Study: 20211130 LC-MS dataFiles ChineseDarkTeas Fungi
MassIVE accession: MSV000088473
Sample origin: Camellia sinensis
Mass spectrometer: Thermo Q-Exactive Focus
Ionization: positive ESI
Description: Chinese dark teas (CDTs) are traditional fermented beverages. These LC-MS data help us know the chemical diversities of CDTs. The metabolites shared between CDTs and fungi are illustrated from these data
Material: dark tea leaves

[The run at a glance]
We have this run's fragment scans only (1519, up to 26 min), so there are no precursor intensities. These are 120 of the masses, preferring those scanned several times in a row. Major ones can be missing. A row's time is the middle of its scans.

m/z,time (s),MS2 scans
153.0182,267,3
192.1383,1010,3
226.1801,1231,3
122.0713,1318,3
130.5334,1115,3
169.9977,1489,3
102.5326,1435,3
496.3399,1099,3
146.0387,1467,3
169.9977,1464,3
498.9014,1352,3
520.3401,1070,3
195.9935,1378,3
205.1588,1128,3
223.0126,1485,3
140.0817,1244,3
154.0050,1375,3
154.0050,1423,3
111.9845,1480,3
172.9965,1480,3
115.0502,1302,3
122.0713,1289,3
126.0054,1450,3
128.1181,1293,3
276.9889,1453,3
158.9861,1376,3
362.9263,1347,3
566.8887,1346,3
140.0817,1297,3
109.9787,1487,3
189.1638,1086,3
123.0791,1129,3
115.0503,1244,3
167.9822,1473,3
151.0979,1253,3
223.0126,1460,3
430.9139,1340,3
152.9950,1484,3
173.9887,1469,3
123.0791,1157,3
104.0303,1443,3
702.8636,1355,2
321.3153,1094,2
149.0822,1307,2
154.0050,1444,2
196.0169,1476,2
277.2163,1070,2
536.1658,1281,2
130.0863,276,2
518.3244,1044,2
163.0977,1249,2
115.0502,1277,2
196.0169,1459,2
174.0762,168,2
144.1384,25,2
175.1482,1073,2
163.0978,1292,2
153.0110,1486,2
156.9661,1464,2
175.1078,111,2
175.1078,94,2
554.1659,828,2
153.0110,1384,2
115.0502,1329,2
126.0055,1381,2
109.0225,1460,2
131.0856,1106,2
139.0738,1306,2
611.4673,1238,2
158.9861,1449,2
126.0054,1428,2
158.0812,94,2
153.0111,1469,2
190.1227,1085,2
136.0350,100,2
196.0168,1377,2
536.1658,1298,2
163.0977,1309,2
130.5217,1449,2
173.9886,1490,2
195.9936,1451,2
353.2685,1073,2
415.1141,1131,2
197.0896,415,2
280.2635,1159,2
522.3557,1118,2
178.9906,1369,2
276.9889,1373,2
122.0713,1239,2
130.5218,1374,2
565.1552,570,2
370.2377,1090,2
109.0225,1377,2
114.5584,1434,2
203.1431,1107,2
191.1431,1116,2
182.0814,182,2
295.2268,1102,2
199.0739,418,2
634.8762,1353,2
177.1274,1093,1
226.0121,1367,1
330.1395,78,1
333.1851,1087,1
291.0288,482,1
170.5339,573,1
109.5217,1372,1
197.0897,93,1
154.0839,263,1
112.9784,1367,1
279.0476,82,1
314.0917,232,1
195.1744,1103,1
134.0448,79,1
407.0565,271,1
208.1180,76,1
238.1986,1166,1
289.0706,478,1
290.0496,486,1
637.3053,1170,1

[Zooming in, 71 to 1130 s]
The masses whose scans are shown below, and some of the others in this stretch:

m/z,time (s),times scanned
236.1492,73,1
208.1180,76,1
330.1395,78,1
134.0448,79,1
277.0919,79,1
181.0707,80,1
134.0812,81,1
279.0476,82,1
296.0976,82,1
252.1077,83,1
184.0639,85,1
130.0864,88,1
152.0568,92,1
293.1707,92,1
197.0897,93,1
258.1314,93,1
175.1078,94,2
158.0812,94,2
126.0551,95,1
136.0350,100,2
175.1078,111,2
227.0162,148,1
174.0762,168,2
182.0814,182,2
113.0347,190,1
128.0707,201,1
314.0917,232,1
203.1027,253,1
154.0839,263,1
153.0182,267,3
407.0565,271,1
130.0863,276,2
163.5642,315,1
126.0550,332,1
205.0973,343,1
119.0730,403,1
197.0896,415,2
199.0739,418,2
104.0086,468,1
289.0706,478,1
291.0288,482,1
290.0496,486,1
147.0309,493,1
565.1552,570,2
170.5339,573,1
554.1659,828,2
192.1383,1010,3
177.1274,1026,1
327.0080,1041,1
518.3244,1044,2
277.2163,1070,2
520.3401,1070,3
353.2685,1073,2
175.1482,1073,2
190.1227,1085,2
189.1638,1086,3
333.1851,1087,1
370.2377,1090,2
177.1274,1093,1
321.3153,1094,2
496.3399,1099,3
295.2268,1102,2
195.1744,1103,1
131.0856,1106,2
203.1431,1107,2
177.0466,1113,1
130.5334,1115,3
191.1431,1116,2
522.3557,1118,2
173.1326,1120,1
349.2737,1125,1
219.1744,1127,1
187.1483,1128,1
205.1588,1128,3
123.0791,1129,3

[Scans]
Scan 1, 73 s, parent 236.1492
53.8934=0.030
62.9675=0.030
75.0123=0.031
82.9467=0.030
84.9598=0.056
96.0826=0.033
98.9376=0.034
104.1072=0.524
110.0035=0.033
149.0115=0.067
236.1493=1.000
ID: Neutral losses: C5H8O4 to 104.1072. By mass alone: 104.1072 C5H14NO+. Often a marker: 104.1072 (choline); isomers are possible. Formula candidates: C10H22NO5+ 0.11.

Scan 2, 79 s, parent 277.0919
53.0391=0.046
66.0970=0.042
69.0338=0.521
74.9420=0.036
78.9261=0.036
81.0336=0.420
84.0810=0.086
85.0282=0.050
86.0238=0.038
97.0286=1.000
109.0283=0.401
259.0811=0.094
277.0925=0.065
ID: Composition C11H17O8+; not identified further. Estimated probability 1.00.
Fragment ions:
53.0391 C4H5+
69.0338 C4H5O+
81.0336 C5H5O+ (loss of C6H12O7)
85.0282 C4H5O2+ (loss of C7H12O6)
97.0286 C5H5O2+ (loss of C6H12O6)
109.0283 C6H5O2+ (loss of C5H12O6)
259.0811 C11H15O7+ (loss of H2O)
277.0925 C11H17O8+ precursor

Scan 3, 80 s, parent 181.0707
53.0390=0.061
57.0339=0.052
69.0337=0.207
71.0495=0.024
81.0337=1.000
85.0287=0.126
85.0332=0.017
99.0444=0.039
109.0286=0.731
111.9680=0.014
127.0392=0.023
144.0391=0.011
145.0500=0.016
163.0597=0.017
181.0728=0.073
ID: Level 3: C6H12O6 | [M+H]+ | myo-Inositol or isomer | OC1C(O)C(O)C(O)C(O)C1O Isomers are not excluded. Belongs to Organic oxygen compounds / Organooxygen compounds.
Fragment ions:
53.0390 C4H5+
57.0339 C3H5O+ (loss of C3H8O5)
69.0337 C4H5O+
71.0495 C4H7O+ (loss of C2H6O5)
81.0337 C5H5O+
85.0287 C4H5O2+
99.0444 C5H7O2+
109.0286 C6H5O2+
127.0392 C6H7O3+ (loss of 3 H2O)
145.0500 C6H9O4+ (loss of 2 H2O)
163.0597 C6H11O5+ (loss of H2O)
181.0728 C6H13O6+ precursor

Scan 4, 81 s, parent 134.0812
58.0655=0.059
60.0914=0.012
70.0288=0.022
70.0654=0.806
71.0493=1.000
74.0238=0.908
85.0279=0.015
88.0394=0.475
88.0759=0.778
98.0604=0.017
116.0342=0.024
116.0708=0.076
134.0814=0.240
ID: [M+H]+ of C5H11NO3, probably NC(CCCO)C(=O)O. Estimated probability 0.71. Likely class: Carboxylic acids and derivatives.
Structure candidates for C5H11NO3 [M+H]+, most likely first:
NC(CCCO)C(=O)O: 0.71
other: 0.29
Fragment ions:
58.0655 C3H8N+ (loss of C2H4O3)
70.0654 C4H8N+ (loss of CH2O2 + H2O)
71.0493 C4H7O+ (loss of CH5NO2)
74.0238 C2H4NO2+ (loss of C3H8O)
88.0394 C3H6NO2+ (loss of C2H6O)
88.0759 C4H10NO+ (loss of CH2O2)
116.0708 C5H10NO2+ (loss of H2O)
134.0814 C5H12NO3+ precursor

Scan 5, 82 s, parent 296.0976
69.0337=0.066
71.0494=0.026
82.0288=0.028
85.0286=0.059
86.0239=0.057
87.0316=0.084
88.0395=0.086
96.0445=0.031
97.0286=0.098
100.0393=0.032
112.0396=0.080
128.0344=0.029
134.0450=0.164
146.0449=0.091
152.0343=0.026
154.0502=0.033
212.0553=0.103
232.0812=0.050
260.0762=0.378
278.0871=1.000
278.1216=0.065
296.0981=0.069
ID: Likely formula C10H17NO9 ([M+H]+, ion C10H18NO9+). Estimated probability 0.97. Likely class: Carboxylic acids and derivatives.
Structure candidates for C10H17NO9 [M+H]+, most likely first:
O=C(O)CC(NCC(=O)C(O)C(O)C(O)CO)C(=O)O: 0.27
O=C(O)CC(NCC1(O)OC(CO)C(O)C1O)C(=O)O: 0.06
other: 0.67
Fragment ions:
69.0337 C4H5O+
85.0286 C4H5O2+
86.0239 C3H4NO2+
88.0395 C3H6NO2+
97.0286 C5H5O2+ (loss of C5H13NO7)
112.0396 C5H6NO2+ (loss of C5H12O7)
134.0450 C4H8NO4+ (loss of C6H10O5)
146.0449 C5H8NO4+ (loss of C5H10O5)
212.0553 C9H10NO5+
232.0812 C9H14NO6+ (loss of CH2O2 + H2O)
260.0762 C10H14NO7+ (loss of 2 H2O)
278.0871 C10H16NO8+ (loss of H2O)
296.0981 C10H18NO9+ precursor

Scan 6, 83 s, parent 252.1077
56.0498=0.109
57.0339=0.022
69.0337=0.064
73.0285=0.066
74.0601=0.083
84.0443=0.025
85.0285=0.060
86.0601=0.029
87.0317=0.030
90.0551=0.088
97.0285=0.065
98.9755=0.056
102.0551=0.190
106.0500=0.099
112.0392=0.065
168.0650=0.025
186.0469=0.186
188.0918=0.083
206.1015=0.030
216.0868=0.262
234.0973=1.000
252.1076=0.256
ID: Likely formula C9H17NO7 ([M+H]+, ion C9H18NO7+). Estimated probability 0.95. Likely class: Carboxylic acids and derivatives.
Structure candidates for C9H17NO7 [M+H]+, most likely first:
N-(1-Deoxy-1-fructosyl)alanine, CC(NCC1(O)OC(CO)C(O)C1O)C(=O)O: 0.21
N-(1-deoxy-fructopyranos-1-yl)-alanine betaine, CC(NCC1(O)OCC(O)C(O)C1O)C(=O)O: 0.16
CC(NC(C=O)C(O)C(O)C(O)CO)C(=O)O: 0.14
CC(NCC(=O)C(O)C(O)C(O)CO)C(=O)O: 0.04
other: 0.45
Fragment ions:
56.0498 C3H6N+ (loss of C6H12O7)
69.0337 C4H5O+ (loss of C5H13NO6)
73.0285 C3H5O2+ (loss of C6H13NO5)
74.0601 C3H8NO+ (loss of C6H10O6)
85.0285 C4H5O2+ (loss of C5H13NO5)
90.0551 C3H8NO2+ (loss of C6H10O5)
97.0285 C5H5O2+
102.0551 C4H8NO2+ (loss of C5H10O5)
106.0500 C3H8NO3+ (loss of C6H10O4)
112.0392 C5H6NO2+
188.0918 C8H14NO4+ (loss of CH2O2 + H2O)
216.0868 C9H14NO5+ (loss of 2 H2O)
234.0973 C9H16NO6+ (loss of H2O)
252.1076 C9H18NO7+ precursor

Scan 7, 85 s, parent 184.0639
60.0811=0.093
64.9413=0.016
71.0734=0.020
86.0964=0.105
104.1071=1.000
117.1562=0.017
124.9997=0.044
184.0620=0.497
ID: Composition C5H14NO4S+; not identified further. Estimated probability 1.00. Likely class: Organic sulfuric acids and derivatives.
Fragment ions:
60.0811 C3H10N+ (loss of C2H4O4S)
86.0964 C5H12N+ (loss of H2O4S)
104.1071 C5H14NO+ (loss of SO3)
184.0620 C5H14NO4S+ precursor

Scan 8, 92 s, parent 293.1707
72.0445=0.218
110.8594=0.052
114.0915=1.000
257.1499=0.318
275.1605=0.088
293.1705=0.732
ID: Likely formula C12H24N2O6 ([M+H]+, ion C12H25N2O6+). Estimated probability 0.99.
Fragment ions:
72.0445 C3H6NO+
114.0915 C6H12NO+ (loss of C6H13NO5)
257.1499 C12H21N2O4+ (loss of 2 H2O)
275.1605 C12H23N2O5+ (loss of H2O)
293.1705 C12H25N2O6+ precursor

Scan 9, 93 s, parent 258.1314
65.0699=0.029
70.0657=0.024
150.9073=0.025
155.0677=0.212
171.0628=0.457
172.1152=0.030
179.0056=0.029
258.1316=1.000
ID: Composition C10H21NNaO5+; not identified further. Estimated probability 0.93.
Fragment ions:
70.0657 C4H8N+ (loss of C6H13NaO5)
155.0677 C6H12NaO3+ (loss of C4H9NO2)
171.0628 C6H12NaO4+ (loss of C4H9NO)
258.1316 C10H21NNaO5+ precursor

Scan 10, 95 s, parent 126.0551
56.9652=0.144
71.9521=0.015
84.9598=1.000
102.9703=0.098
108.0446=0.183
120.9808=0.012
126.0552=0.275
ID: Likely formula C6H7NO2 ([M+H]+, ion C6H8NO2+). Much of the strong signal is not assigned to this ion.

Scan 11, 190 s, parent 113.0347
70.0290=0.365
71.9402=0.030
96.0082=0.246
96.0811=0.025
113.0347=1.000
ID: Likely formula C4H4N2O2 ([M+H]+, ion C4H5N2O2+). Estimated probability 0.98.
Structure candidates for C4H4N2O2 [M+H]+, most likely first:
Uracil, O=c1cc[nH]c(=O)[nH]1: 0.11
other: 0.89
Fragment ions:
70.0290 C3H4NO+ (loss of HNCO)
96.0082 C4H2NO2+ (loss of NH3)
113.0347 C4H5N2O2+ precursor

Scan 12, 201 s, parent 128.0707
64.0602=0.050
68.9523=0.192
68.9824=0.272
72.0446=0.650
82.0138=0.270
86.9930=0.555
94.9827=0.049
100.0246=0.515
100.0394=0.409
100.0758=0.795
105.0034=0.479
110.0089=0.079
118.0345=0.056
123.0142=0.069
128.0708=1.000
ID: Composition C6H10NO2+; not identified further.

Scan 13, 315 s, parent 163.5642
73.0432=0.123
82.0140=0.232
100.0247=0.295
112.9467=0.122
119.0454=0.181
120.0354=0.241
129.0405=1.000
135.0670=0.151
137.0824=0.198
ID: No annotation.

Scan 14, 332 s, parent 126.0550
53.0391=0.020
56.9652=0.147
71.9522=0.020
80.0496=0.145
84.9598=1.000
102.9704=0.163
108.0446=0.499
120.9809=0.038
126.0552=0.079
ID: Likely formula C6H7NO2 ([M+H]+, ion C6H8NO2+). Much of the strong signal is not assigned to this ion.

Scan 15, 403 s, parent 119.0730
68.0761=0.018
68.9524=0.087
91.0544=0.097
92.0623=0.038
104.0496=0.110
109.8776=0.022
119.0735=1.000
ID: Neutral losses: HCN to 92.0623. By mass alone: 104.0496 C7H6N+, 91.0544 C7H7+. Often a marker: 91.0544 (benzyl or tropylium); isomers are possible.

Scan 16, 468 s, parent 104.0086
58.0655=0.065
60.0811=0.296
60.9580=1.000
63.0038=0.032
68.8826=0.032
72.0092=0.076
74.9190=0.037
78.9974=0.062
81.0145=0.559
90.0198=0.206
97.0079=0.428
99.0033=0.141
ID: Not annotated.

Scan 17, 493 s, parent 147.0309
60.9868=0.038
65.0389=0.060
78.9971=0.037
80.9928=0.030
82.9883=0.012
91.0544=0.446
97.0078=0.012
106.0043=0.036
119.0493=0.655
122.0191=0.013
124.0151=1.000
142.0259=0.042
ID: By mass alone: 65.0389 C5H5+.

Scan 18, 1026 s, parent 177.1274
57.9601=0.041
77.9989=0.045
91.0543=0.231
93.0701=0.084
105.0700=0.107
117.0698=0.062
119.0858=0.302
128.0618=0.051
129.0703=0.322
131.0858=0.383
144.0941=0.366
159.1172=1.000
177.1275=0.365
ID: Likely formula C12H16O ([M+H]+, ion C12H17O+). Estimated probability 0.72.
Fragment ions:
91.0543 C7H7+ (loss of C5H10O)
93.0701 C7H9+ (loss of C5H8O)
105.0700 C8H9+ (loss of C4H8O)
117.0698 C9H9+ (loss of C3H8O)
119.0858 C9H11+ (loss of C3H6O)
129.0703 C10H9+
131.0858 C10H11+ (loss of C2H6O)
144.0941 C11H12+•
159.1172 C12H15+ (loss of H2O)
177.1275 C12H17O+ precursor

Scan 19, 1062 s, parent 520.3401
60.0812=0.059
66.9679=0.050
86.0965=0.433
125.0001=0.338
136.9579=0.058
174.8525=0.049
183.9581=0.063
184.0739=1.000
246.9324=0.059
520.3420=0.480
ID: Likely formula C26H51NO7P ([M]+, ion C26H51NO7P+). Estimated probability 0.80. Likely class: Glycerophospholipids.
Fragment ions:
60.0812 C3H10N+
86.0965 C5H12N+
125.0001 C2H6O4P+
184.0739 C5H15NO4P+
520.3420 C26H51NO7P+ precursor

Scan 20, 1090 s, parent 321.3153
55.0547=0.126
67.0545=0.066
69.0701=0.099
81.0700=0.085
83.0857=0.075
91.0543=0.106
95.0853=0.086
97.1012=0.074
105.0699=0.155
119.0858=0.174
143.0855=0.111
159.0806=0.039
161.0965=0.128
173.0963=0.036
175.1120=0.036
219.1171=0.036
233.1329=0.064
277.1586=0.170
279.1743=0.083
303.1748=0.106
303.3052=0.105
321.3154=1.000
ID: Best ion formula, uncertain: C22H41O+. Estimated probability 0.63.
Fragment ions:
55.0547 C4H7+
67.0545 C5H7+
69.0701 C5H9+
81.0700 C6H9+
83.0857 C6H11+
91.0543 C7H7+
95.0853 C7H11+
97.1012 C7H13+
105.0699 C8H9+
119.0858 C9H11+
303.3052 C22H39+ (loss of H2O)
321.3154 C22H41O+ precursor

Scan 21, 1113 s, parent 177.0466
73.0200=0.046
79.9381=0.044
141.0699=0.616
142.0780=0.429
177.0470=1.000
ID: Likely formula C11H9Cl ([M+H]+, ion C11H10Cl+). Estimated probability 0.95.
Fragment ions:
141.0699 C11H9+ (loss of HCl)
142.0780 C11H10+•
177.0470 C11H10Cl+ precursor

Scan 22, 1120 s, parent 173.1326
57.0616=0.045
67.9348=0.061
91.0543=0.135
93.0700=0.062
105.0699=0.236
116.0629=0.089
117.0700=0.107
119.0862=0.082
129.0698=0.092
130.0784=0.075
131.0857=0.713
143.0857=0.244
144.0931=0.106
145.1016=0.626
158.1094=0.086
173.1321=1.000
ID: Composition C13H17+; not identified further. Estimated probability 1.00.
Fragment ions:
91.0543 C7H7+ (loss of C6H10)
93.0700 C7H9+ (loss of C6H8)
105.0699 C8H9+ (loss of C5H8)
116.0629 C9H8+•
117.0700 C9H9+ (loss of C4H8)
119.0862 C9H11+ (loss of C4H6)
129.0698 C10H9+ (loss of C3H8)
130.0784 C10H10+•
131.0857 C10H11+ (loss of C3H6)
143.0857 C11H11+ (loss of C2H6)
144.0931 C11H12+•
145.1016 C11H13+ (loss of C2H4)
158.1094 C12H14+•
173.1321 C13H17+ precursor

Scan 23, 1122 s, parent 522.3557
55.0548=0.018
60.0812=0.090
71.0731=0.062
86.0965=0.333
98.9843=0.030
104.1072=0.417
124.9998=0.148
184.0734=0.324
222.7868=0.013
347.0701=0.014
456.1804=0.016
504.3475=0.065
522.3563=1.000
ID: LPC 18:1, C26H52NO7P, [M+H]+; lysophosphatidylcholine by its class-specific fragments. The chain is known only by its carbons and double bonds.
Fragment ions:
55.0548 C4H7+
60.0812 C3H10N+
86.0965 C5H12N+
98.9843 H4O4P+
104.1072 C5H14NO+
124.9998 C2H6O4P+
184.0734 C5H15NO4P+
522.3563 C26H53NO7P+ precursor

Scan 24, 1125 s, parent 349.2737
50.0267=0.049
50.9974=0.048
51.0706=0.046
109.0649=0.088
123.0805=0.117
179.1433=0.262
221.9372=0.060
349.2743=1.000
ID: Best ion formula, uncertain: C22H37O3+. Estimated probability 0.74.
Structure candidates for C22H36O3 [M+H]+, most likely first:
12,15-Epoxy-13,14-dimethyleicosa-10,12,14-trienoic acid, CCCCCc1oc(C=CCCCCCCCCC(=O)O)c(C)c1C: 0.39
C=CCC1(C(C)C)CCC(C)(C(O)CC(=O)C(C)=CCCC(=C)C)O1: 0.03
other: 0.58
Fragment ions:
109.0649 C7H9O+
123.0805 C8H11O+
179.1433 C12H19O+ (loss of C10H18O2)
349.2743 C22H37O3+ precursor

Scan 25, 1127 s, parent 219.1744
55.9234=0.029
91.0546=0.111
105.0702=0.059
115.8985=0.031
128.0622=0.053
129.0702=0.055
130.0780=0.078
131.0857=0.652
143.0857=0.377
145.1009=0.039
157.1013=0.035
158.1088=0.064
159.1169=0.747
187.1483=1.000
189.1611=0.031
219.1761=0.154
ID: Composition C15H23O+; not identified further. Estimated probability 1.00.
Fragment ions:
91.0546 C7H7+ (loss of C8H16O)
105.0702 C8H9+ (loss of C7H14O)
131.0857 C10H11+ (loss of C5H12O)
159.1169 C12H15+ (loss of C3H8O)
187.1483 C14H19+ (loss of CH4O)
219.1761 C15H23O+ precursor

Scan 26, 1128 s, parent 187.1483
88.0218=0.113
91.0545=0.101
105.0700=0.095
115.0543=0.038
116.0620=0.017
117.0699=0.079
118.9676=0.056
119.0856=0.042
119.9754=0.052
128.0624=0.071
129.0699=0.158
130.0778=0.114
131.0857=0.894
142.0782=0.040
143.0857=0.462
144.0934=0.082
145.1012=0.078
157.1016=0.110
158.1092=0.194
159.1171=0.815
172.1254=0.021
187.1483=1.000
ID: Composition C14H19+; not identified further. Estimated probability 0.99.
Fragment ions:
91.0545 C7H7+ (loss of C7H12)
105.0700 C8H9+ (loss of C6H10)
115.0543 C9H7+ (loss of C5H12)
117.0699 C9H9+ (loss of C5H10)
119.0856 C9H11+ (loss of C5H8)
129.0699 C10H9+ (loss of C4H10)
130.0778 C10H10+•
131.0857 C10H11+ (loss of C4H8)
143.0857 C11H11+ (loss of C3H8)
145.1012 C11H13+ (loss of C3H6)
157.1016 C12H13+ (loss of C2H6)
158.1092 C12H14+•
159.1171 C12H15+ (loss of C2H4)
187.1483 C14H19+ precursor

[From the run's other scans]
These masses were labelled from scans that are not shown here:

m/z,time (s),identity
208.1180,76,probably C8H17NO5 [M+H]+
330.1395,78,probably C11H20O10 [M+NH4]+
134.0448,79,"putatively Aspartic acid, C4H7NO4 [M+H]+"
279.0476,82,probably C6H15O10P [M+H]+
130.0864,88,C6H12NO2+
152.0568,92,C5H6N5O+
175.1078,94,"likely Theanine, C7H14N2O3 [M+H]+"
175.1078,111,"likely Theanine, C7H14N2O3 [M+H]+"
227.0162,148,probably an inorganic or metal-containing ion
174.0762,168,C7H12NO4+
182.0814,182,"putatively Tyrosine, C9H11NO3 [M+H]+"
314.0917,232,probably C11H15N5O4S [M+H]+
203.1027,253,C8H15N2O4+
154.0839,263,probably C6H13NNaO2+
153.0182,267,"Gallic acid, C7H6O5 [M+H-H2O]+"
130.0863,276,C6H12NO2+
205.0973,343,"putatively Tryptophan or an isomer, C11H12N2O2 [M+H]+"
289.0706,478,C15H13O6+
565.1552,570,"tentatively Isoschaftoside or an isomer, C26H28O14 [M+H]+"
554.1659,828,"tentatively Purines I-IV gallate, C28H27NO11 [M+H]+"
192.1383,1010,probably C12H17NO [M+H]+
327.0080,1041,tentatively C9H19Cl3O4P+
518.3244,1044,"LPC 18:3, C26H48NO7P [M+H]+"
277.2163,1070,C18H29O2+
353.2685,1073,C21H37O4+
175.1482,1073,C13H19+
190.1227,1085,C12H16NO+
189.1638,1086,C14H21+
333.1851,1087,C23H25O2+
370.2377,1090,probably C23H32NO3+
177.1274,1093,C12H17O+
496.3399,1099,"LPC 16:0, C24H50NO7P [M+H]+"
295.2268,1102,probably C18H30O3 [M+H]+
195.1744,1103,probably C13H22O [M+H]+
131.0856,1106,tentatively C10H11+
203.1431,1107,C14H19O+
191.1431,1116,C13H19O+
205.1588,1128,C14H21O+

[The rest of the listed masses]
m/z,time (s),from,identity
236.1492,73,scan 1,unassigned
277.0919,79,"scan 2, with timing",probably [M+H-2H2O]+ of the molecule that gives 330.1395 (C11H20O10)
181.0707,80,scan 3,"tentatively myo-Inositol or an isomer, C6H12O6 [M+H]+"
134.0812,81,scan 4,"likely NC(CCCO)C(=O)O, C5H11NO3 [M+H]+"
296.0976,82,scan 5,probably C10H17NO9 [M+H]+
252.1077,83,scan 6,probably C9H17NO7 [M+H]+
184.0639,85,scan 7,C5H14NO4S+
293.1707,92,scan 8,probably C12H24N2O6 [M+H]+
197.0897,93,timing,probably [M+Na]+ of the molecule that gives 175.1078 (likely Theanine)
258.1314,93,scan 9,C10H21NNaO5+
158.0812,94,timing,probably [M+H-NH3]+ of the molecule that gives 175.1078 (likely Theanine)
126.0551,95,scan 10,probably C6H7NO2 [M+H]+ (the spectrum may be mixed)
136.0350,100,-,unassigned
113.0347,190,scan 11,probably C4H4N2O2 [M+H]+
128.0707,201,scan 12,probably C6H10NO2+
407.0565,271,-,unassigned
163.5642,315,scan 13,unassigned
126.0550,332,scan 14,probably C6H7NO2 [M+H]+ (the spectrum may be mixed)
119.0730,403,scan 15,unassigned
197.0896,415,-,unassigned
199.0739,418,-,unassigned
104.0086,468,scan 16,unassigned
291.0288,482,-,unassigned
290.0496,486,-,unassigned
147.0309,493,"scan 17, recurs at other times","unassigned (perhaps background, or a peak's tail)"
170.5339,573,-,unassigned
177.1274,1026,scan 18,probably C12H16O [M+H]+
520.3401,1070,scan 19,probably C26H51NO7P [M]+
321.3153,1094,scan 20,tentatively C22H41O+
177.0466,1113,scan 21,probably C11H9Cl [M+H]+
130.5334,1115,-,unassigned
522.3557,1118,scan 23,"LPC 18:1, C26H52NO7P [M+H]+"
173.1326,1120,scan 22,C13H17+
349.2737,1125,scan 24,tentatively C22H37O3+
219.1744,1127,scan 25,C15H23O+
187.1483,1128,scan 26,C14H19+
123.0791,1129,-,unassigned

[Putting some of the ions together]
- At 78 s, 2 masses probably come from one molecule, C11H20O10: 330.1395 [M+NH4]+ and 277.0919 [M+H-2H2O]+.
- At 94 s, 3 masses probably come from one molecule, likely Theanine (C7H14N2O3): 175.1078 [M+H]+, 197.0897 [M+Na]+ and 158.0812 [M+H-NH3]+.